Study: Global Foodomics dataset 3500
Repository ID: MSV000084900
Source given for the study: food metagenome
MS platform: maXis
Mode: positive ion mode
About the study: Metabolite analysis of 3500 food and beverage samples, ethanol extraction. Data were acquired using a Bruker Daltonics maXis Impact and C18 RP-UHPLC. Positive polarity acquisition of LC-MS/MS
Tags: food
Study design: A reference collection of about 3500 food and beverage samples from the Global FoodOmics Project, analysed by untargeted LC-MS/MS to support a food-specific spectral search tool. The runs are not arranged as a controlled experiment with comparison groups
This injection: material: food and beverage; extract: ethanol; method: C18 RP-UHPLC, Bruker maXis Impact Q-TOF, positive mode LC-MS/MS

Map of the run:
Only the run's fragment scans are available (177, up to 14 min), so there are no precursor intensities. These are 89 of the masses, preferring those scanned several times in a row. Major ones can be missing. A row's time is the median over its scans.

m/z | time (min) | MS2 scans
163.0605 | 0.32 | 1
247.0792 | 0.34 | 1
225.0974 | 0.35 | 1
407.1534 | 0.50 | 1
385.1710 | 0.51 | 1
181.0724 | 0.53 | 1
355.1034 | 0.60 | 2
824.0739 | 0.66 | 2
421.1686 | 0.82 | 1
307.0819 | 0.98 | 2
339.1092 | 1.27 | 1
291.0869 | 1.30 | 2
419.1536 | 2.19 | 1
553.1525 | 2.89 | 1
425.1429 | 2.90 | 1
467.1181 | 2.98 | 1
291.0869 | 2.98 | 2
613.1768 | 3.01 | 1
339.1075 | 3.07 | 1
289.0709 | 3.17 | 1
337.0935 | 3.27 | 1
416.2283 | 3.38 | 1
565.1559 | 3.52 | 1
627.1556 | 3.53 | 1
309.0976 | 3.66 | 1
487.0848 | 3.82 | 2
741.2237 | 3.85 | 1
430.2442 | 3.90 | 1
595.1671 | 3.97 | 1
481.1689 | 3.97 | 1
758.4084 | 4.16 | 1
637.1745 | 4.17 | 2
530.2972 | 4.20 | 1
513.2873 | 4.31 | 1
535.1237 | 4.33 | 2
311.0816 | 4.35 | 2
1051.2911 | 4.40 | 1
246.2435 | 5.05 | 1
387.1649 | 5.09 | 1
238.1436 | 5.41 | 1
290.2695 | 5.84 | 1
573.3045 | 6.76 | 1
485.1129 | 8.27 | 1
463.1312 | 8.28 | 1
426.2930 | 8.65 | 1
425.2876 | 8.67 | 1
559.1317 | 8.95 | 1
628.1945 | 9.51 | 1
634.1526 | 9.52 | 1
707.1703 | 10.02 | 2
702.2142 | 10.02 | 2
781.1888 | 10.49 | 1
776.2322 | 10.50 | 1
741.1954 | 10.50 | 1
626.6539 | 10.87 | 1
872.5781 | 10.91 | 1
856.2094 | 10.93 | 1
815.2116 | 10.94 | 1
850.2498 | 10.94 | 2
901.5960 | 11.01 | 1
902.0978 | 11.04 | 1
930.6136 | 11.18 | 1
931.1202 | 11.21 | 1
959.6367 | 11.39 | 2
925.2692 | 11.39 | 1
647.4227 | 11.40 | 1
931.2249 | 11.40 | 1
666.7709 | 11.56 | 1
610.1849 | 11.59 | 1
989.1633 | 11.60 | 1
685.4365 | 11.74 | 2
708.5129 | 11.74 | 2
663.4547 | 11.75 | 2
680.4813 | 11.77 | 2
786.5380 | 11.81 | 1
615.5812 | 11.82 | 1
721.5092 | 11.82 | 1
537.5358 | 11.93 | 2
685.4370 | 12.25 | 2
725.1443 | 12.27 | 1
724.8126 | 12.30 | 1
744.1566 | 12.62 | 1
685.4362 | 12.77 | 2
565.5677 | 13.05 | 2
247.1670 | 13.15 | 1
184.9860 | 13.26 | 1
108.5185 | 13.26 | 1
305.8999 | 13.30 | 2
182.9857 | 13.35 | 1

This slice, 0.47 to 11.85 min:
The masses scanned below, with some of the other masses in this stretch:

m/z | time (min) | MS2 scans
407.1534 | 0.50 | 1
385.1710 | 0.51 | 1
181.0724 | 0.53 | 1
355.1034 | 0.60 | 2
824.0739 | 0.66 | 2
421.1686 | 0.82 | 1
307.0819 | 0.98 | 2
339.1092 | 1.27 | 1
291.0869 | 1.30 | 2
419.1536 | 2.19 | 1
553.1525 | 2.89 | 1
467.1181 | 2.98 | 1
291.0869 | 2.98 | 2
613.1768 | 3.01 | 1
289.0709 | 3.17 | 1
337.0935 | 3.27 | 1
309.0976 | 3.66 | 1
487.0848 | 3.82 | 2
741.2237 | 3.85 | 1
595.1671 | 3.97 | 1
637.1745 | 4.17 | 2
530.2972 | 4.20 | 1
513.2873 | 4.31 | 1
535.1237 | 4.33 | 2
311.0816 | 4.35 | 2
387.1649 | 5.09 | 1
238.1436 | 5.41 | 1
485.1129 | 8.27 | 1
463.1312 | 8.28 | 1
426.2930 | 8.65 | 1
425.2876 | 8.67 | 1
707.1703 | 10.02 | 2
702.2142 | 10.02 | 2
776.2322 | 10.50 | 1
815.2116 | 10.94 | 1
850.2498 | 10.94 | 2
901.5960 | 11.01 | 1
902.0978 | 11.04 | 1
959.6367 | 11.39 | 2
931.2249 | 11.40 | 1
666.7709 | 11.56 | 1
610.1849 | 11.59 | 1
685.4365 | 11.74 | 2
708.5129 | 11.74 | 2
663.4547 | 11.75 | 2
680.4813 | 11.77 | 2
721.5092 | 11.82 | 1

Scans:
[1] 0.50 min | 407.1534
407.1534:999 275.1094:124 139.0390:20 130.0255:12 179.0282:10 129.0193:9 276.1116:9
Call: Ion formula probably C15H28NaO11+. This ion alone may not settle the call.
Peak formulas, by exact mass: 129.0193 C5H5O4+ | 139.0390 C7H7O3+ | 275.1094 C10H20NaO7+ | 407.1534 C15H28NaO11+ precursor

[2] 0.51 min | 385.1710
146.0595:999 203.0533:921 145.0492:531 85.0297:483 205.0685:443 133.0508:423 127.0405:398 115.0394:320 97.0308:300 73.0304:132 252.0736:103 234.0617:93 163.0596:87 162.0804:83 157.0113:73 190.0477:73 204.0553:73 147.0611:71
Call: Ion formula C15H29O11+; adduct and structure open. A better scan would help confirm this.

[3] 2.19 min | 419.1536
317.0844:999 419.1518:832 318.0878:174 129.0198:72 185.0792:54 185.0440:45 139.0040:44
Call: Ion C16H28NaO11+, likely [M+Na]+ of C16H28O11; structure open.
Peak formulas, by exact mass: 185.0440 C8H9O5+ | 185.0792 C7H14NaO4+ | 317.0844 C11H18NaO9+ | 419.1518 C16H28NaO11+ precursor
Structure candidates for C16H28O11 [M+Na]+, most likely first: 14% CCC(C)C(=O)OC1OC(COC2OCC(O)C(O)C2O)C(O)C(O)C1O | 6% 1-(3-Methylbutanoyl)-6-apiosylglucose, CC(C)CC(=O)OC1OC(COC2OCC(O)(CO)C2O)C(O)C(O)C1O | 80% something else

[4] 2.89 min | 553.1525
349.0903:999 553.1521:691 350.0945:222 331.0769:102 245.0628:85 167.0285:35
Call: Ion C23H30NaO14+, likely [M+Na]+ of C23H30O14; structure open.
Peak formulas, by exact mass: 245.0628 C8H14NaO7+ | 349.0903 C15H18NaO8+ | 553.1521 C23H30NaO14+ precursor

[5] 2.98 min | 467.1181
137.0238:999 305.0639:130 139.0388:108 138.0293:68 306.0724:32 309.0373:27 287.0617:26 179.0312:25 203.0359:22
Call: Ion C21H23O12+, likely [M+H]+ of C21H22O12; structure open.
Peak formulas, by exact mass: 137.0238 C7H5O3+ | 139.0388 C7H7O3+

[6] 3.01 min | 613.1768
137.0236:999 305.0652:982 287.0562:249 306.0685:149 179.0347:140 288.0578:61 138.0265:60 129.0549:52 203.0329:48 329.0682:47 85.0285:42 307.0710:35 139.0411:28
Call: Ion formula C27H33O16+; adduct and structure open.
Peak formulas, by exact mass: 85.0285 C4H5O2+ | 129.0549 C6H9O3+ | 137.0236 C7H5O3+ | 179.0347 C9H7O4+ | 287.0562 C15H11O6+ | 305.0652 C15H13O7+ | 329.0682 C17H13O7+

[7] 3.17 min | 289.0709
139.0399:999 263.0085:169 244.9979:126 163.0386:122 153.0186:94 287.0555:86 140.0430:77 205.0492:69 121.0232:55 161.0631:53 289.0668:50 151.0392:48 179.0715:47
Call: Ion formula C15H13O6+; adduct and structure open.
Peak formulas, by exact mass: 139.0399 C7H7O3+ | 151.0392 C8H7O3+ | 153.0186 C7H5O4+ | 163.0386 C9H7O3+ | 205.0492 C11H9O4+ (C4H4O2 lost)

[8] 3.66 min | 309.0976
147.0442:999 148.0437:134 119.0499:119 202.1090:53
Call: [M+H-H2O]+ of C15H18O8; a weak lead is O=C(C=Cc1ccc(O)cc1)OC1C(O)OC(CO)C(O)C1O or something close to it.
Peak formulas, by exact mass: 119.0499 C8H7O+ | 147.0442 C9H7O2+

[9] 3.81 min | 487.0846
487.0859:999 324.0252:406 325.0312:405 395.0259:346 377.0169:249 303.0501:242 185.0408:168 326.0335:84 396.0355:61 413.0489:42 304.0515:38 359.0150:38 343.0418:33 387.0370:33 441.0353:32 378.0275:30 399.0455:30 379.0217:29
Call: [M+Na]+ of C21H20O12: Hyperoside, O=c1c(OC2OC(CO)C(O)C(O)C2O)c(-c2ccc(O)c(O)c2)oc2cc(O)cc(O)c12, or an isomer much like it.
Peak formulas, by exact mass: 303.0501 C15H11O7+ | 324.0252 C15H9NaO7+• | 325.0312 C15H10NaO7+ | 343.0418 C15H12NaO8+ | 377.0169 C16H9O11+ | 387.0370 C18H11O10+ | 395.0259 C16H11O12+ (C5H9Na lost) | 396.0355 C16H12O12+• | 487.0859 C21H20NaO12+ precursor
Structure candidates for C21H20O12 [M+Na]+, most likely first: 41% Hyperoside, O=c1c(OC2OC(CO)C(O)C(O)C2O)c(-c2ccc(O)c(O)c2)oc2cc(O)cc(O)c12 | 4% Spiraeoside, O=c1c(O)c(-c2ccc(OC3OC(CO)C(O)C(O)C3O)c(O)c2)oc2cc(O)cc(O)c12 | 55% something else

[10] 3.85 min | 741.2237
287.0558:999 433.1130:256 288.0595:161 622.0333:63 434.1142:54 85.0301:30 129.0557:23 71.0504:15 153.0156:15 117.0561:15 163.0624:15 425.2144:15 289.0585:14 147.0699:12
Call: Ion C33H41O19+, likely [M+H]+ of C33H40O19; structure open. This ion alone may not settle the call.
Peak formulas, by exact mass: 287.0558 C15H11O6+ | 433.1130 C21H21O10+

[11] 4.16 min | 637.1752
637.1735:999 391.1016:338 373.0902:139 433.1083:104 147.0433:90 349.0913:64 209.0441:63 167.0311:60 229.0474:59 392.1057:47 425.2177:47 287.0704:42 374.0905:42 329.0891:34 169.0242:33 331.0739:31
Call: Ion C27H34NaO16+, likely [M+Na]+ of C27H34O16; structure open.
Peak formulas, by exact mass: 167.0311 C6H8NaO4+ | 209.0441 C10H9O5+ | 229.0474 C11H10NaO4+ | 287.0704 C19H11O3+ | 329.0891 C14H17O9+ | 373.0902 C17H18NaO8+ | 637.1735 C27H34NaO16+ precursor
Structure candidates for C27H34O16 [M+Na]+, most likely first: 7% CC(=O)OCC1OC(OC2(CO)OC(CO)C(OC(C)=O)C2OC(=O)C=Cc2ccc(O)cc2)C(OC(C)=O)C(O)C1O | 5% CC(=O)OCC1OC(OC2(COC(C)=O)OC(CO)C(O)C2OC(=O)C=Cc2ccc(O)cc2)C(O)C(O)C1OC(C)=O | 4% CC(=O)OCC1OC(OC2(CO)OC(CO)C(OC(C)=O)C2OC(=O)C=Cc2ccc(O)cc2)C(O)C(O)C1OC(C)=O | 3% CC(=O)OCC1OC(OC2(COC(C)=O)OC(CO)C(O)C2OC(=O)C=Cc2ccc(O)cc2)C(O)C(OC(C)=O)C1O | 81% something else

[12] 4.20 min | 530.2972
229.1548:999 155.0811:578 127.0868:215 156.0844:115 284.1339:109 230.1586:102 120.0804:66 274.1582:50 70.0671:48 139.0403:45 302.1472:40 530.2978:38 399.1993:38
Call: Ion C27H40N5O6+, likely [M+H]+ of C27H39N5O6; structure open.
Peak formulas, by exact mass: 120.0804 C8H10N+ | 127.0868 C6H11N2O+ | 139.0403 C7H7O3+ | 155.0811 C7H11N2O2+ | 229.1548 C11H21N2O3+ | 274.1582 C20H20N+ | 302.1472 C11H20N5O5+ | 530.2978 C27H40N5O6+ precursor
Structure candidates for C27H39N5O6 [M+H]+, most likely first: 49% CCC(C)C(NC(=O)C1CCCN1C(=O)C(Cc1ccccc1)NC(=O)C1CCCN1C(=O)CN)C(=O)O | 21% CC(C)CC(NC(=O)C1CCCN1C(=O)C(Cc1ccccc1)NC(=O)C1CCCN1C(=O)CN)C(=O)O | 30% something else

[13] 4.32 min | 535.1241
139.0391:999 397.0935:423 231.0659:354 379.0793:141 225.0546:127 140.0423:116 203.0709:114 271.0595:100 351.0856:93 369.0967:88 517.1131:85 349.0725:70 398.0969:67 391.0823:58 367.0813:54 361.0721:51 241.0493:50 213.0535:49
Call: Ion C28H23O11+, likely [M+H]+ of C28H22O11; structure open.
Peak formulas, by exact mass: 139.0391 C7H7O3+ | 203.0709 C12H11O3+ | 225.0546 C14H9O3+ | 231.0659 C13H11O4+ | 241.0493 C14H9O4+ | 271.0595 C15H11O5+ | 349.0725 C20H13O6+ | 351.0856 C20H15O6+ | 361.0721 C21H13O6+ | 367.0813 C20H15O7+ | 369.0967 C20H17O7+ | 391.0823 C22H15O7+ | 397.0935 C21H17O8+ | 517.1131 C28H21O10+ (H2O lost)
Structure candidates for C28H22O11 [M+H]+, most likely first: 48% Theanaphthoquinone, O=C1C=C(C2Oc3cc(O)cc(O)c3CC2O)c2cc(C3Oc4cc(O)cc(O)c4CC3O)cc(O)c2C1=O | 52% something else

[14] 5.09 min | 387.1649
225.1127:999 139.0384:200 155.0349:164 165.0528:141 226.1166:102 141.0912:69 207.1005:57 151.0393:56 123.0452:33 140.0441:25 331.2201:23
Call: Ion C18H27O9+, likely [M+H]+ of C18H26O9; structure open.
Peak formulas, by exact mass: 139.0384 C7H7O3+ | 141.0912 C8H13O2+ | 151.0393 C8H7O3+ | 155.0349 C7H7O4+ | 225.1127 C12H17O4+

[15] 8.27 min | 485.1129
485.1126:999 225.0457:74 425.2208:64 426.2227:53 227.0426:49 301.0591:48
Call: Ion formula C23H21F3N2NaO3S+; adduct and structure open. This ion alone may not settle the call.

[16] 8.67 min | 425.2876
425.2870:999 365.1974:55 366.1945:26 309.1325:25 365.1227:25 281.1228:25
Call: Ion formula C22H42NaO6+; adduct and structure open. This ion alone may not settle the call.

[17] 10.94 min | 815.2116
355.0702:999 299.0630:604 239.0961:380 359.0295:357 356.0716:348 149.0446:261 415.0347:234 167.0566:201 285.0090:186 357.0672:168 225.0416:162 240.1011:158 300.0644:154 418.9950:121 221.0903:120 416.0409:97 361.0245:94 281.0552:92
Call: Reads as siloxane background ion.

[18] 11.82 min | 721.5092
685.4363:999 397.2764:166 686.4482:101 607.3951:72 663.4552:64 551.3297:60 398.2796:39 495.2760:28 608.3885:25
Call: Ion formula probably C44H70N2O4P+. This ion alone may not settle the call. Much of the strong signal is not assigned to this ion.

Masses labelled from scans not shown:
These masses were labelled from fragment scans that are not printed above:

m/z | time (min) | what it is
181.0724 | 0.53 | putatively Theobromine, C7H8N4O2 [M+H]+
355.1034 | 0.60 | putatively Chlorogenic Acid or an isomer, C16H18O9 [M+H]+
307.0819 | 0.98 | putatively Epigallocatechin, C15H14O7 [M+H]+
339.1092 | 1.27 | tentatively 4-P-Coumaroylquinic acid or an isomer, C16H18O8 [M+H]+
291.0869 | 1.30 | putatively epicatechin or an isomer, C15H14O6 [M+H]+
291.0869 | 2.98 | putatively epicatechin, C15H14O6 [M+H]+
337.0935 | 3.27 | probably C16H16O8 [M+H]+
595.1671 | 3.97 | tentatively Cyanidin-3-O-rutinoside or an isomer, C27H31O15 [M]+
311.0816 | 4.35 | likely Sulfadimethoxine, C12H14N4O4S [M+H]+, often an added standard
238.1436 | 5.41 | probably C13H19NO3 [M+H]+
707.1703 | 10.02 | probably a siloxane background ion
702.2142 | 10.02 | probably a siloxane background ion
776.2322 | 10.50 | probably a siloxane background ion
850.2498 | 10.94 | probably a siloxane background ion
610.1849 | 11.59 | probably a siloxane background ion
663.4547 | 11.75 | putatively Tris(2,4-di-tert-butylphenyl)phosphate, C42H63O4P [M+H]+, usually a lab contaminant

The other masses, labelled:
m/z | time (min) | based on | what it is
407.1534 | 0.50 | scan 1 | tentatively C15H28NaO11+
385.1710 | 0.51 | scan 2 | probably C15H29O11+
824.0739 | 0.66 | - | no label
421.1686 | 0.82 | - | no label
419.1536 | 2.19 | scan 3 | probably C16H28O11 [M+Na]+
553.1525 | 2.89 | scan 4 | probably C23H30O14 [M+Na]+
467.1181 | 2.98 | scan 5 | probably C21H22O12 [M+H]+
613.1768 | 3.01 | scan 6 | C27H33O16+
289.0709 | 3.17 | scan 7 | C15H13O6+
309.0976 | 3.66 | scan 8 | tentatively O=C(C=Cc1ccc(O)cc1)OC1C(O)OC(CO)C(O)C1O or an isomer, C15H18O8 [M+H-H2O]+
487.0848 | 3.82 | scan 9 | Hyperoside or an isomer, C21H20O12 [M+Na]+
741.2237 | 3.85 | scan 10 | probably C33H40O19 [M+H]+
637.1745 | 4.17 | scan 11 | probably C27H34O16 [M+Na]+
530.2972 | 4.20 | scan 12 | probably C27H39N5O6 [M+H]+
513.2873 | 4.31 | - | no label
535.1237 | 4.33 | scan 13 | probably C28H22O11 [M+H]+
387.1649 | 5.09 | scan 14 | probably C18H26O9 [M+H]+
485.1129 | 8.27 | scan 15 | probably C23H21F3N2NaO3S+
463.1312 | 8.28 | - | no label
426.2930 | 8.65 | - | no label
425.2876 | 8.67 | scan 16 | probably C22H42NaO6+
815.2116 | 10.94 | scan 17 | probably a siloxane background ion
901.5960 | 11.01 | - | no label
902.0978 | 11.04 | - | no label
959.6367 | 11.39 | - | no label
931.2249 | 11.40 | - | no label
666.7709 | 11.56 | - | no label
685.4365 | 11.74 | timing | probably [M+Na]+ of the molecule that gives 663.4547 (putatively Tris(2,4-di-tert-butylphenyl)phosphate), usually a lab contaminant
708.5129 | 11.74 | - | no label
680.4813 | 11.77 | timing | probably [M+NH4]+ of the molecule that gives 663.4547 (putatively Tris(2,4-di-tert-butylphenyl)phosphate), usually a lab contaminant
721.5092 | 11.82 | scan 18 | tentatively C44H70N2O4P+ (the spectrum may be mixed)

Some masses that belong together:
- At 11.75 min, 3 masses probably come from one molecule, putatively Tris(2,4-di-tert-butylphenyl)phosphate (C42H63O4P), usually a lab contaminant: 663.4547 [M+H]+, 685.4365 [M+Na]+ and 680.4813 [M+NH4]+.